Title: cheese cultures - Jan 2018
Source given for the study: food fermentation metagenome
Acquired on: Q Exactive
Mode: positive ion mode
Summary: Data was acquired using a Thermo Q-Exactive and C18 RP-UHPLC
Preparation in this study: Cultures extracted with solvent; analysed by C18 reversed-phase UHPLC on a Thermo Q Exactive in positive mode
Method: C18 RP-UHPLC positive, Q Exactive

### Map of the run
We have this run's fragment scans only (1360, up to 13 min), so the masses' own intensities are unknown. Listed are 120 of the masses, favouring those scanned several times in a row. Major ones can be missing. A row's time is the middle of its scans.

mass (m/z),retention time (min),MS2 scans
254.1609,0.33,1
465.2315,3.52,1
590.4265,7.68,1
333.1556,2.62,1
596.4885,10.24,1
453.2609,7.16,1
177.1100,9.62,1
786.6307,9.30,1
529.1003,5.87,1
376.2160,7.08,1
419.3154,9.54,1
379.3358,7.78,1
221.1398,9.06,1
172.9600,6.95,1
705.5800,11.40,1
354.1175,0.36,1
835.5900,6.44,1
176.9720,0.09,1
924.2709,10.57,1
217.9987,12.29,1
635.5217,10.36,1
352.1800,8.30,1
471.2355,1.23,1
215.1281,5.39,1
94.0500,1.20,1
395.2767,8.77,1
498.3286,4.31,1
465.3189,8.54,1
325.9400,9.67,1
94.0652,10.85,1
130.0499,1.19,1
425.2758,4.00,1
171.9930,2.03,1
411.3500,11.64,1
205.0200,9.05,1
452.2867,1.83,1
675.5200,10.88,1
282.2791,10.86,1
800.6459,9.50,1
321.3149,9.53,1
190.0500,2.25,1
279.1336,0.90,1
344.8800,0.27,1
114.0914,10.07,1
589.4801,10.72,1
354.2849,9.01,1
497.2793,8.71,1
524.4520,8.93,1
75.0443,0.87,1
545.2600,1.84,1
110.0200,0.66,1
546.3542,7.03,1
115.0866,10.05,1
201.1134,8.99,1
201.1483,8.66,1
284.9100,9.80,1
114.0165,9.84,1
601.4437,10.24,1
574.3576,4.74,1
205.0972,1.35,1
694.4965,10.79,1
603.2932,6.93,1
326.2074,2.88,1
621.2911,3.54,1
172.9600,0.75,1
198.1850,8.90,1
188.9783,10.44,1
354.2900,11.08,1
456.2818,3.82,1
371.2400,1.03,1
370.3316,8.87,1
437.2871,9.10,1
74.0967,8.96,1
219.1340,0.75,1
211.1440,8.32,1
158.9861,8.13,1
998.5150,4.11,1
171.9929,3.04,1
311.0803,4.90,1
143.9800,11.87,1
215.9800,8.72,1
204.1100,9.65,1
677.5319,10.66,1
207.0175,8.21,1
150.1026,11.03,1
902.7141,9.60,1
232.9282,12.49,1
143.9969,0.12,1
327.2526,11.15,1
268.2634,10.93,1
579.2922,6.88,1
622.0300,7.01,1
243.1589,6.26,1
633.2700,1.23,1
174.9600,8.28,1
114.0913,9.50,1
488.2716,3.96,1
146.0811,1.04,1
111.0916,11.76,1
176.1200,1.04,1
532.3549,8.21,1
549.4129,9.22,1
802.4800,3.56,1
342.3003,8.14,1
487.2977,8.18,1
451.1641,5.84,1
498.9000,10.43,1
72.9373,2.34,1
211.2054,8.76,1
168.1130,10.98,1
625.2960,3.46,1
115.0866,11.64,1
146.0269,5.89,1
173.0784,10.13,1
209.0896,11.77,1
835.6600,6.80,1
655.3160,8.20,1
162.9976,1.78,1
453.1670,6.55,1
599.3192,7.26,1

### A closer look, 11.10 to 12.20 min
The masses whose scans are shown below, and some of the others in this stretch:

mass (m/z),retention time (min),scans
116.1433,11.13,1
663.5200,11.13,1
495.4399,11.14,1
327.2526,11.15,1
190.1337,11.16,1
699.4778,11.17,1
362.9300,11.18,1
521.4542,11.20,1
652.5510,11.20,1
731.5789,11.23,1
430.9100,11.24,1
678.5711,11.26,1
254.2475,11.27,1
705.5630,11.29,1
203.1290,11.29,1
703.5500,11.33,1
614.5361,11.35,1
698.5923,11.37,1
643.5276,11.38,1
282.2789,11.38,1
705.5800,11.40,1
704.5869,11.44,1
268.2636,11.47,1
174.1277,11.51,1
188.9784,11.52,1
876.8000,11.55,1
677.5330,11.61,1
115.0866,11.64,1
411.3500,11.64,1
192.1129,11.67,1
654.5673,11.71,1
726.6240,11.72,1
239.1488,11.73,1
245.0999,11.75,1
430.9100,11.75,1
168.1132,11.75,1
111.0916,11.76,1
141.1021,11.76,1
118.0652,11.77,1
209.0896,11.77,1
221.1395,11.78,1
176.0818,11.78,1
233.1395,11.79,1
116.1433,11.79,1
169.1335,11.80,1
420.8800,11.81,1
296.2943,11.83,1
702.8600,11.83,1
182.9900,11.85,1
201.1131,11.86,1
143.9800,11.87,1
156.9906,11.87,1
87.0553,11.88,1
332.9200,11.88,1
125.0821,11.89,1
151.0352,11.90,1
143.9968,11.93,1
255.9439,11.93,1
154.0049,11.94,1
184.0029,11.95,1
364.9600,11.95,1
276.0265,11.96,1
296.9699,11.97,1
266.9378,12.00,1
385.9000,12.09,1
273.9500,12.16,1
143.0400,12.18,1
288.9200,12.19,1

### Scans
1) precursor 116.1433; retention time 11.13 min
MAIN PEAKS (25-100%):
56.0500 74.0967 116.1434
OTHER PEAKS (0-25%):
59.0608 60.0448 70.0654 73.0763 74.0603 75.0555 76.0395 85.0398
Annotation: Likely formula C7H17N ([M+H]+, ion C7H18N+).

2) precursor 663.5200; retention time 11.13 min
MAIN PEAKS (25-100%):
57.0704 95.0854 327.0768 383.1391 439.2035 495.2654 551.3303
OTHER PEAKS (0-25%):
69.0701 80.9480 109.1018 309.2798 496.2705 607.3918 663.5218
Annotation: By mass alone: 109.1018 C8H13+, 95.0854 C7H11+, 69.0701 C5H9+, 57.0704 C4H9+.

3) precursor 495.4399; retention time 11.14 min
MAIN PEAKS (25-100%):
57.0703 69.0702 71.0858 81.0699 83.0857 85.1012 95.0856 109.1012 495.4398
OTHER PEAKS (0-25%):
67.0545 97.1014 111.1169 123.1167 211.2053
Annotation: Likely formula C31H60O5 ([M+H-H2O]+, ion C31H59O4+).
Annotated peaks: m/z 495.4398 C31H59O4+ (precursor) | m/z 211.2053 C14H27O+ | m/z 123.1167 C9H15+ | m/z 111.1169 C8H15+ | m/z 109.1012 C8H13+ | m/z 97.1014 C7H13+ | m/z 95.0856 C7H11+ | m/z 85.1012 C6H13+ | m/z 83.0857 C6H11+ | m/z 81.0699 C6H9+ | m/z 71.0858 C5H11+ | m/z 69.0702 C5H9+ | m/z 67.0545 C5H7+ | m/z 57.0703 C4H9+

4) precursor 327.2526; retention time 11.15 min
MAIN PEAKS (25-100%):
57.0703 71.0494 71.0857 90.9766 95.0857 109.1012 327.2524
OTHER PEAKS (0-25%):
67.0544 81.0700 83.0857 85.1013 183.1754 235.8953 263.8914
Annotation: Composition C19H35O4+; not identified further. Likely class: Glycerolipids. May be an in-source fragment.
Annotated peaks: m/z 327.2524 C19H35O4+ (precursor) | m/z 109.1012 C8H13+ | m/z 95.0857 C7H11+ | m/z 85.1013 C6H13+ | m/z 83.0857 C6H11+ | m/z 81.0700 C6H9+ | m/z 71.0857 C5H11+ | m/z 71.0494 C4H7O+ | m/z 67.0544 C5H7+ | m/z 57.0703 C4H9+

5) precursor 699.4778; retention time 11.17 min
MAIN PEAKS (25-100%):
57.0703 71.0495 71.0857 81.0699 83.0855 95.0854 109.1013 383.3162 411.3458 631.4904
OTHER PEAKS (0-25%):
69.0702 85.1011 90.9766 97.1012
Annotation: By mass alone: 109.1013 C8H13+, 97.1012 C7H13+, 95.0854 C7H11+, 85.1011 C6H13+, 83.0855 C6H11+, 81.0699 C6H9+, 71.0857 C5H11+, 71.0495 C4H7O+, 69.0702 C5H9+, 57.0703 C4H9+.

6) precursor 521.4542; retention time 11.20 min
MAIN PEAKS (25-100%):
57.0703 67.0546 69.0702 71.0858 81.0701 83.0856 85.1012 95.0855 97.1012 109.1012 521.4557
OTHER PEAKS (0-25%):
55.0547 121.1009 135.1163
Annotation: Likely formula C33H62O5 ([M+H-H2O]+, ion C33H61O4+).
Annotated peaks: m/z 521.4557 C33H61O4+ (precursor) | m/z 135.1163 C10H15+ | m/z 121.1009 C9H13+ | m/z 109.1012 C8H13+ | m/z 97.1012 C7H13+ | m/z 95.0855 C7H11+ | m/z 85.1012 C6H13+ | m/z 83.0856 C6H11+ | m/z 81.0701 C6H9+ | m/z 71.0858 C5H11+ | m/z 69.0702 C5H9+ | m/z 67.0546 C5H7+ | m/z 57.0703 C4H9+ | m/z 55.0547 C4H7+

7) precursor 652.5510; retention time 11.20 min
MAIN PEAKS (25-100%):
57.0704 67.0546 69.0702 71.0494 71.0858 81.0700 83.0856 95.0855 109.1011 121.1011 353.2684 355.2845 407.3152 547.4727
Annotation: triacylglycerol; TG 36:2; C39H70O6; [M+NH4]+. Sum composition; the individual chains are not resolved.
Annotated peaks: m/z 547.4727 C35H63O4+ | m/z 407.3152 C25H43O4+ | m/z 355.2845 C21H39O4+ | m/z 353.2684 C21H37O4+ | m/z 121.1011 C9H13+ | m/z 109.1011 C8H13+ | m/z 95.0855 C7H11+ | m/z 83.0856 C6H11+ | m/z 81.0700 C6H9+ | m/z 71.0858 C5H11+ | m/z 71.0494 C4H7O+ | m/z 69.0702 C5H9+ | m/z 67.0546 C5H7+ | m/z 57.0704 C4H9+

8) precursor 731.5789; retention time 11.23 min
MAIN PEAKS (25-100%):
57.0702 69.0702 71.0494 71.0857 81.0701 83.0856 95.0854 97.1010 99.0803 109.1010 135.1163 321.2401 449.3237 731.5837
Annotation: Tentative composition C43H80NaO7+.
Annotated peaks: m/z 731.5837 C43H80NaO7+ (precursor) | m/z 449.3237 C25H46NaO5+ | m/z 321.2401 C18H34NaO3+ | m/z 135.1163 C10H15+ | m/z 109.1010 C8H13+ | m/z 99.0803 C6H11O+ | m/z 97.1010 C7H13+ | m/z 95.0854 C7H11+ | m/z 83.0856 C6H11+ | m/z 81.0701 C6H9+ | m/z 71.0857 C5H11+ | m/z 71.0494 C4H7O+ | m/z 69.0702 C5H9+ | m/z 57.0702 C4H9+

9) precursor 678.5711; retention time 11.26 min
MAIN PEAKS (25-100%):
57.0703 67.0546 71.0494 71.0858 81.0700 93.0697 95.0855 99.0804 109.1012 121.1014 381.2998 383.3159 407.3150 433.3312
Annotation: By mass alone: 121.1014 C9H13+, 109.1012 C8H13+, 99.0804 C6H11O+, 95.0855 C7H11+, 93.0697 C7H9+, 81.0700 C6H9+, 71.0858 C5H11+, 71.0494 C4H7O+, 67.0546 C5H7+, 57.0703 C4H9+.

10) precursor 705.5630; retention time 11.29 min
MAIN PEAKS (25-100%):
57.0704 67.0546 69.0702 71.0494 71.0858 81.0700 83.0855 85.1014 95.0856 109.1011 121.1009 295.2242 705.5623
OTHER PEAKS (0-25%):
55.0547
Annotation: Candidate ion formulas, none certain: C38H77N2O9+ 0.36. By mass alone: 121.1009 C9H13+, 109.1011 C8H13+, 95.0856 C7H11+, 85.1014 C6H13+, 83.0855 C6H11+, 81.0700 C6H9+, 71.0858 C5H11+, 71.0494 C4H7O+, 69.0702 C5H9+, 67.0546 C5H7+, 57.0704 C4H9+, 55.0547 C4H7+.

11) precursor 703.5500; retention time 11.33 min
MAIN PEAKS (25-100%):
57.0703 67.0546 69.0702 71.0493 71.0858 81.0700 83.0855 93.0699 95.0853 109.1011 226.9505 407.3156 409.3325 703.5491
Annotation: Tentative composition C41H76NaO7+.
Annotated peaks: m/z 703.5491 C41H76NaO7+ (precursor) | m/z 409.3325 C25H45O4+ | m/z 407.3156 C25H43O4+ | m/z 109.1011 C8H13+ | m/z 95.0853 C7H11+ | m/z 93.0699 C7H9+ | m/z 83.0855 C6H11+ | m/z 81.0700 C6H9+ | m/z 71.0858 C5H11+ | m/z 71.0493 C4H7O+ | m/z 69.0702 C5H9+ | m/z 67.0546 C5H7+ | m/z 57.0703 C4H9+

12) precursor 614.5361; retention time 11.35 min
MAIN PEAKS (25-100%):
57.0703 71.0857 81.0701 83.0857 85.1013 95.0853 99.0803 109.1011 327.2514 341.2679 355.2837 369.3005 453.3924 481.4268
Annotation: [M+NH4]+ of TG 33:0, C36H68O6 (rule-based lipid annotation).
Annotated peaks: m/z 481.4268 C30H57O4+ | m/z 453.3924 C28H53O4+ | m/z 369.3005 C22H41O4+ | m/z 355.2837 C21H39O4+ | m/z 341.2679 C20H37O4+ | m/z 109.1011 C8H13+ | m/z 99.0803 C6H11O+ | m/z 95.0853 C7H11+ | m/z 85.1013 C6H13+ | m/z 83.0857 C6H11+ | m/z 81.0701 C6H9+ | m/z 71.0857 C5H11+ | m/z 57.0703 C4H9+

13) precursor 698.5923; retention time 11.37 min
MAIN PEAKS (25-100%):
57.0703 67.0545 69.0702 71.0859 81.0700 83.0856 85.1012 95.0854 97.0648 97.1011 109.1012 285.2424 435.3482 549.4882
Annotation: Tentative composition C41H80NO7+.
Annotated peaks: m/z 549.4882 C35H65O4+ | m/z 285.2424 C17H33O3+ | m/z 109.1012 C8H13+ | m/z 97.1011 C7H13+ | m/z 97.0648 C6H9O+ | m/z 95.0854 C7H11+ | m/z 85.1012 C6H13+ | m/z 83.0856 C6H11+ | m/z 81.0700 C6H9+ | m/z 71.0859 C5H11+ | m/z 69.0702 C5H9+ | m/z 67.0545 C5H7+ | m/z 57.0703 C4H9+

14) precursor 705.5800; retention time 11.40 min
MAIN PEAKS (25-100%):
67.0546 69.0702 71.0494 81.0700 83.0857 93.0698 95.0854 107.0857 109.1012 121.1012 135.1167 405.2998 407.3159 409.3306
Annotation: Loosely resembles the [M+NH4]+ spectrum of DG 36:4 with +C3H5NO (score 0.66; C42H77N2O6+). Candidate ion formulas, none certain: C47H77O4+ 0.38. By mass alone: 135.1167 C10H15+, 121.1012 C9H13+, 109.1012 C8H13+, 107.0857 C8H11+, 95.0854 C7H11+, 93.0698 C7H9+, 83.0857 C6H11+, 81.0700 C6H9+, 71.0494 C4H7O+, 69.0702 C5H9+, 67.0546 C5H7+.

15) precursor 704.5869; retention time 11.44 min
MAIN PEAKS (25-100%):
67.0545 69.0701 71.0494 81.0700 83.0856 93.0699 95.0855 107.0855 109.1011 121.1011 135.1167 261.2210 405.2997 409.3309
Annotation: By mass alone: 135.1167 C10H15+, 121.1011 C9H13+, 109.1011 C8H13+, 107.0855 C8H11+, 95.0855 C7H11+, 93.0699 C7H9+, 83.0856 C6H11+, 81.0700 C6H9+, 71.0494 C4H7O+, 69.0701 C5H9+, 67.0545 C5H7+.

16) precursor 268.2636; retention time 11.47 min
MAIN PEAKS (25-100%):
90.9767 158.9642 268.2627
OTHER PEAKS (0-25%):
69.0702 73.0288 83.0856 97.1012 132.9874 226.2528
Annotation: Tentative composition C17H34NO+. This spectrum alone may not be enough to confirm it. Some main peaks are unassigned, so the spectrum may be mixed.

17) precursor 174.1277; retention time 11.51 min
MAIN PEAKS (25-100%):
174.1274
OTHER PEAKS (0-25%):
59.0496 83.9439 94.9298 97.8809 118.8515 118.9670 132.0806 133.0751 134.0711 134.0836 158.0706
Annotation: Likely formula C12H15N ([M+H]+, ion C12H16N+).
Annotated peaks: m/z 174.1274 C12H16N+ (precursor) | m/z 132.0806 C9H10N+ loss of C3H6

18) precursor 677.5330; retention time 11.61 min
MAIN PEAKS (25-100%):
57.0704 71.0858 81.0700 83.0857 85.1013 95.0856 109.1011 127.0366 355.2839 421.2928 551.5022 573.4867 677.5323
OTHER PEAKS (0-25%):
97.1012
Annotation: By mass alone: 109.1011 C8H13+, 97.1012 C7H13+, 95.0856 C7H11+, 85.1013 C6H13+, 83.0857 C6H11+, 81.0700 C6H9+, 71.0858 C5H11+, 57.0704 C4H9+.

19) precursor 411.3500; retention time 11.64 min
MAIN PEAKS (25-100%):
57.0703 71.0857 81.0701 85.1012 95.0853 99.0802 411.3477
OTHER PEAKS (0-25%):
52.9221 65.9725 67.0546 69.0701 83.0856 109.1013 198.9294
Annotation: By mass alone: 109.1013 C8H13+, 99.0802 C6H11O+, 95.0853 C7H11+, 85.1012 C6H13+, 83.0856 C6H11+, 81.0701 C6H9+, 71.0857 C5H11+, 69.0701 C5H9+, 67.0546 C5H7+, 57.0703 C4H9+.

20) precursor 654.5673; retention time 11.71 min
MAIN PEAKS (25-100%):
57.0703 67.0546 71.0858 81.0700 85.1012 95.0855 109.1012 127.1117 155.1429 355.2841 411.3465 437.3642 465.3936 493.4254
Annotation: Lipid: TG 36:1 (C39H72O6, [M+NH4]+). Sum composition; the individual chains are not resolved.
Annotated peaks: m/z 493.4254 C31H57O4+ | m/z 465.3936 C29H53O4+ | m/z 437.3642 C27H49O4+ | m/z 411.3465 C25H47O4+ | m/z 355.2841 C21H39O4+ | m/z 155.1429 C10H19O+ | m/z 127.1117 C8H15O+ | m/z 109.1012 C8H13+ | m/z 95.0855 C7H11+ | m/z 85.1012 C6H13+ | m/z 81.0700 C6H9+ | m/z 71.0858 C5H11+ | m/z 67.0546 C5H7+ | m/z 57.0703 C4H9+

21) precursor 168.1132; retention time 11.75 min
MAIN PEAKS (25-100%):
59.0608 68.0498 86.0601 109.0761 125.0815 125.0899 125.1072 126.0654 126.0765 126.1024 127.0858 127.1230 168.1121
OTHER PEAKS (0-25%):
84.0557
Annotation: Composition C8H14N3O+; not identified further.
Annotated peaks: m/z 168.1121 C8H14N3O+ (precursor) | m/z 127.0858 C6H11N2O+ loss of C2H3N | m/z 126.1024 C6H12N3+ loss of C2H2O | m/z 126.0654 C5H8N3O+ loss of C3H6 | m/z 125.1072 C7H13N2+ loss of HNCO | m/z 109.0761 C6H9N2+ loss of C2H5NO | m/z 86.0601 C4H8NO+ loss of C4H6N2 | m/z 84.0557 C3H6N3+ loss of C5H8O | m/z 68.0498 C4H6N+ | m/z 59.0608 C2H7N2+

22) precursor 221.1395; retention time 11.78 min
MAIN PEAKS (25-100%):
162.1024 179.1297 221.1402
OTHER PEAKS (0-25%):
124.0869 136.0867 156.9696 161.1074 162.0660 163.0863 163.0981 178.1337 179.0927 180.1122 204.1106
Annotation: Tentative composition C11H17N4O+.
Annotated peaks: m/z 221.1402 C11H17N4O+ (precursor) | m/z 180.1122 C9H14N3O+ loss of C2H3N | m/z 179.1297 C9H15N4+ loss of C2H2O | m/z 179.0927 C8H11N4O+ loss of C3H6 | m/z 178.1337 C10H16N3+ loss of HNCO | m/z 163.0981 C8H11N4+ loss of C3H6O | m/z 163.0863 C9H11N2O+ loss of C2H6N2 | m/z 162.1024 C9H12N3+ loss of C2H5NO | m/z 162.0660 C8H8N3O+ loss of C3H9N | m/z 161.1074 C10H13N2+ loss of CH4N2O | m/z 136.0867 C7H10N3+ loss of C4H7NO | m/z 124.0869 C6H10N3+ loss of C5H7NO

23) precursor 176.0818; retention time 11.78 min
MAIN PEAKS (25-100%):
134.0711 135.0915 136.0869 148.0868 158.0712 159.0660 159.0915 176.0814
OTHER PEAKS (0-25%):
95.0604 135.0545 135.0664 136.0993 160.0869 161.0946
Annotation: Composition C9H10N3O+; not identified further.
Annotated peaks: m/z 176.0814 C9H10N3O+ (precursor) | m/z 158.0712 C9H8N3+ loss of H2O | m/z 148.0868 C8H10N3+ loss of CO | m/z 135.0545 C7H7N2O+ loss of C2H3N | m/z 134.0711 C7H8N3+ loss of C2H2O | m/z 95.0604 C5H7N2+ loss of C4H3NO

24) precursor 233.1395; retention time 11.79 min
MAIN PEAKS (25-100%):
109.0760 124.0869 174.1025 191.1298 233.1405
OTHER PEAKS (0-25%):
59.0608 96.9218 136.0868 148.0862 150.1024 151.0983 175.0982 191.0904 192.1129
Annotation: Tentative composition C12H17N4O+.
Annotated peaks: m/z 233.1405 C12H17N4O+ (precursor) | m/z 192.1129 C10H14N3O+ loss of C2H3N | m/z 191.1298 C10H15N4+ loss of C2H2O | m/z 175.0982 C9H11N4+ loss of C3H6O | m/z 174.1025 C10H12N3+ loss of C2H5NO | m/z 151.0983 C7H11N4+ loss of C5H6O | m/z 150.1024 C8H12N3+ loss of C4H5NO | m/z 148.0862 C8H10N3+ loss of C4H7NO | m/z 136.0868 C7H10N3+ loss of C5H7NO | m/z 124.0869 C6H10N3+ | m/z 109.0760 C6H9N2+ | m/z 59.0608 C2H7N2+

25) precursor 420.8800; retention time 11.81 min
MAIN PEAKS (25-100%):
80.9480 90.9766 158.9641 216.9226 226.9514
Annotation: Likely inorganic or metal-containing ion.

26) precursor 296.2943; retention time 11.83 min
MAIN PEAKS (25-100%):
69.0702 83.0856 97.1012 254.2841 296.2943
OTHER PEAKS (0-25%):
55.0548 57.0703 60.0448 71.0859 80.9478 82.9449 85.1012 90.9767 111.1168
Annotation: Composition C19H38NO+; not identified further.
Annotated peaks: m/z 296.2943 C19H38NO+ (precursor) | m/z 254.2841 C17H36N+ loss of C2H2O | m/z 111.1168 C8H15+ | m/z 97.1012 C7H13+ | m/z 85.1012 C6H13+ | m/z 83.0856 C6H11+ | m/z 71.0859 C5H11+ | m/z 69.0702 C5H9+ | m/z 60.0448 C2H6NO+ | m/z 57.0703 C4H9+ | m/z 55.0548 C4H7+

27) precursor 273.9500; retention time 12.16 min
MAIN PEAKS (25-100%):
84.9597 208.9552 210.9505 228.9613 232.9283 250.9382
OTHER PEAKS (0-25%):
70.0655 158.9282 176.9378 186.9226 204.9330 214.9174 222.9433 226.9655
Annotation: Likely inorganic or metal-containing ion.

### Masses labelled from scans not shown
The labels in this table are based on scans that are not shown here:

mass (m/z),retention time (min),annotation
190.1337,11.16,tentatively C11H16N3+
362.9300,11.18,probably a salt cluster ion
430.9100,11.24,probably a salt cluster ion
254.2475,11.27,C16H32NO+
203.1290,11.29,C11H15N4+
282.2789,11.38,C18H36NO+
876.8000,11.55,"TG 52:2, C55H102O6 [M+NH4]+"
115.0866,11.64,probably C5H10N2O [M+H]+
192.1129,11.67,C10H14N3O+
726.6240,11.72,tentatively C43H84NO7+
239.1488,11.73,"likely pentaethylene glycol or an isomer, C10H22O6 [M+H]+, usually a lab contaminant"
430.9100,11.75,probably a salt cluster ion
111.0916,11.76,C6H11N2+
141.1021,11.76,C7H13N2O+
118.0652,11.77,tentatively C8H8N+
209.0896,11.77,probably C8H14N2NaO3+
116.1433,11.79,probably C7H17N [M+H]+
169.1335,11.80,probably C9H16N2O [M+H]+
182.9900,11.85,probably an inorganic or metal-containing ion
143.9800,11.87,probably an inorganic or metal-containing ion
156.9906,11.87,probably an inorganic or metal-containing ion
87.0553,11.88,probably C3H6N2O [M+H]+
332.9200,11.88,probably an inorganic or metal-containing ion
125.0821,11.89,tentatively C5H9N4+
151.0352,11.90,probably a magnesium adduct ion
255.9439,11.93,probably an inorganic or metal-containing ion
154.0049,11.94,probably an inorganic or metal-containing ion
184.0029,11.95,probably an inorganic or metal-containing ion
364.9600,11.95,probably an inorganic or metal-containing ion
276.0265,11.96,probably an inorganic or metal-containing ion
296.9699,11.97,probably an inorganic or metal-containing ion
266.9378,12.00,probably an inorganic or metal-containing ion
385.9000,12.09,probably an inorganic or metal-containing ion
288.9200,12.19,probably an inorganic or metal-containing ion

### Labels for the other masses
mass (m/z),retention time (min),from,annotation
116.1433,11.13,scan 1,probably C7H17N [M+H]+
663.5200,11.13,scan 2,unassigned
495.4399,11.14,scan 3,probably C31H60O5 [M+H-H2O]+
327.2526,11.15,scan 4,C19H35O4+
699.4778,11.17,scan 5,unassigned
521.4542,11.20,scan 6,probably C33H62O5 [M+H-H2O]+
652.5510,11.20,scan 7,"TG 36:2, C39H70O6 [M+NH4]+"
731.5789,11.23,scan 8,tentatively C43H80NaO7+
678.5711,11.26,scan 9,unassigned
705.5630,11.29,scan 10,unassigned
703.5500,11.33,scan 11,tentatively C41H76NaO7+
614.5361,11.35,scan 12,"TG 33:0, C36H68O6 [M+NH4]+"
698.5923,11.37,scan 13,tentatively C41H80NO7+
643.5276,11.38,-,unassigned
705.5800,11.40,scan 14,unassigned
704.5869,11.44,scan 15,unassigned
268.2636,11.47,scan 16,tentatively C17H34NO+ (the spectrum may be mixed)
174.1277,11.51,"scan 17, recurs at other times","probably C12H15N [M+H]+ (perhaps background, or a peak's tail)"
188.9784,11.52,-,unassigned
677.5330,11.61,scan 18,unassigned
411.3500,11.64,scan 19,unassigned
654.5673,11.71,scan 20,"TG 36:1, C39H72O6 [M+NH4]+"
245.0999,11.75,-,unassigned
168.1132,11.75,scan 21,C8H14N3O+
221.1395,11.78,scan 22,tentatively C11H17N4O+
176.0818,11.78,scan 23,C9H10N3O+
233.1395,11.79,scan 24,tentatively C12H17N4O+
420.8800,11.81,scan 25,probably an inorganic or metal-containing ion
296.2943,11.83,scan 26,C19H38NO+
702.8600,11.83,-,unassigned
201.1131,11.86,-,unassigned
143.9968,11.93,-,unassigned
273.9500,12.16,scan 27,probably an inorganic or metal-containing ion
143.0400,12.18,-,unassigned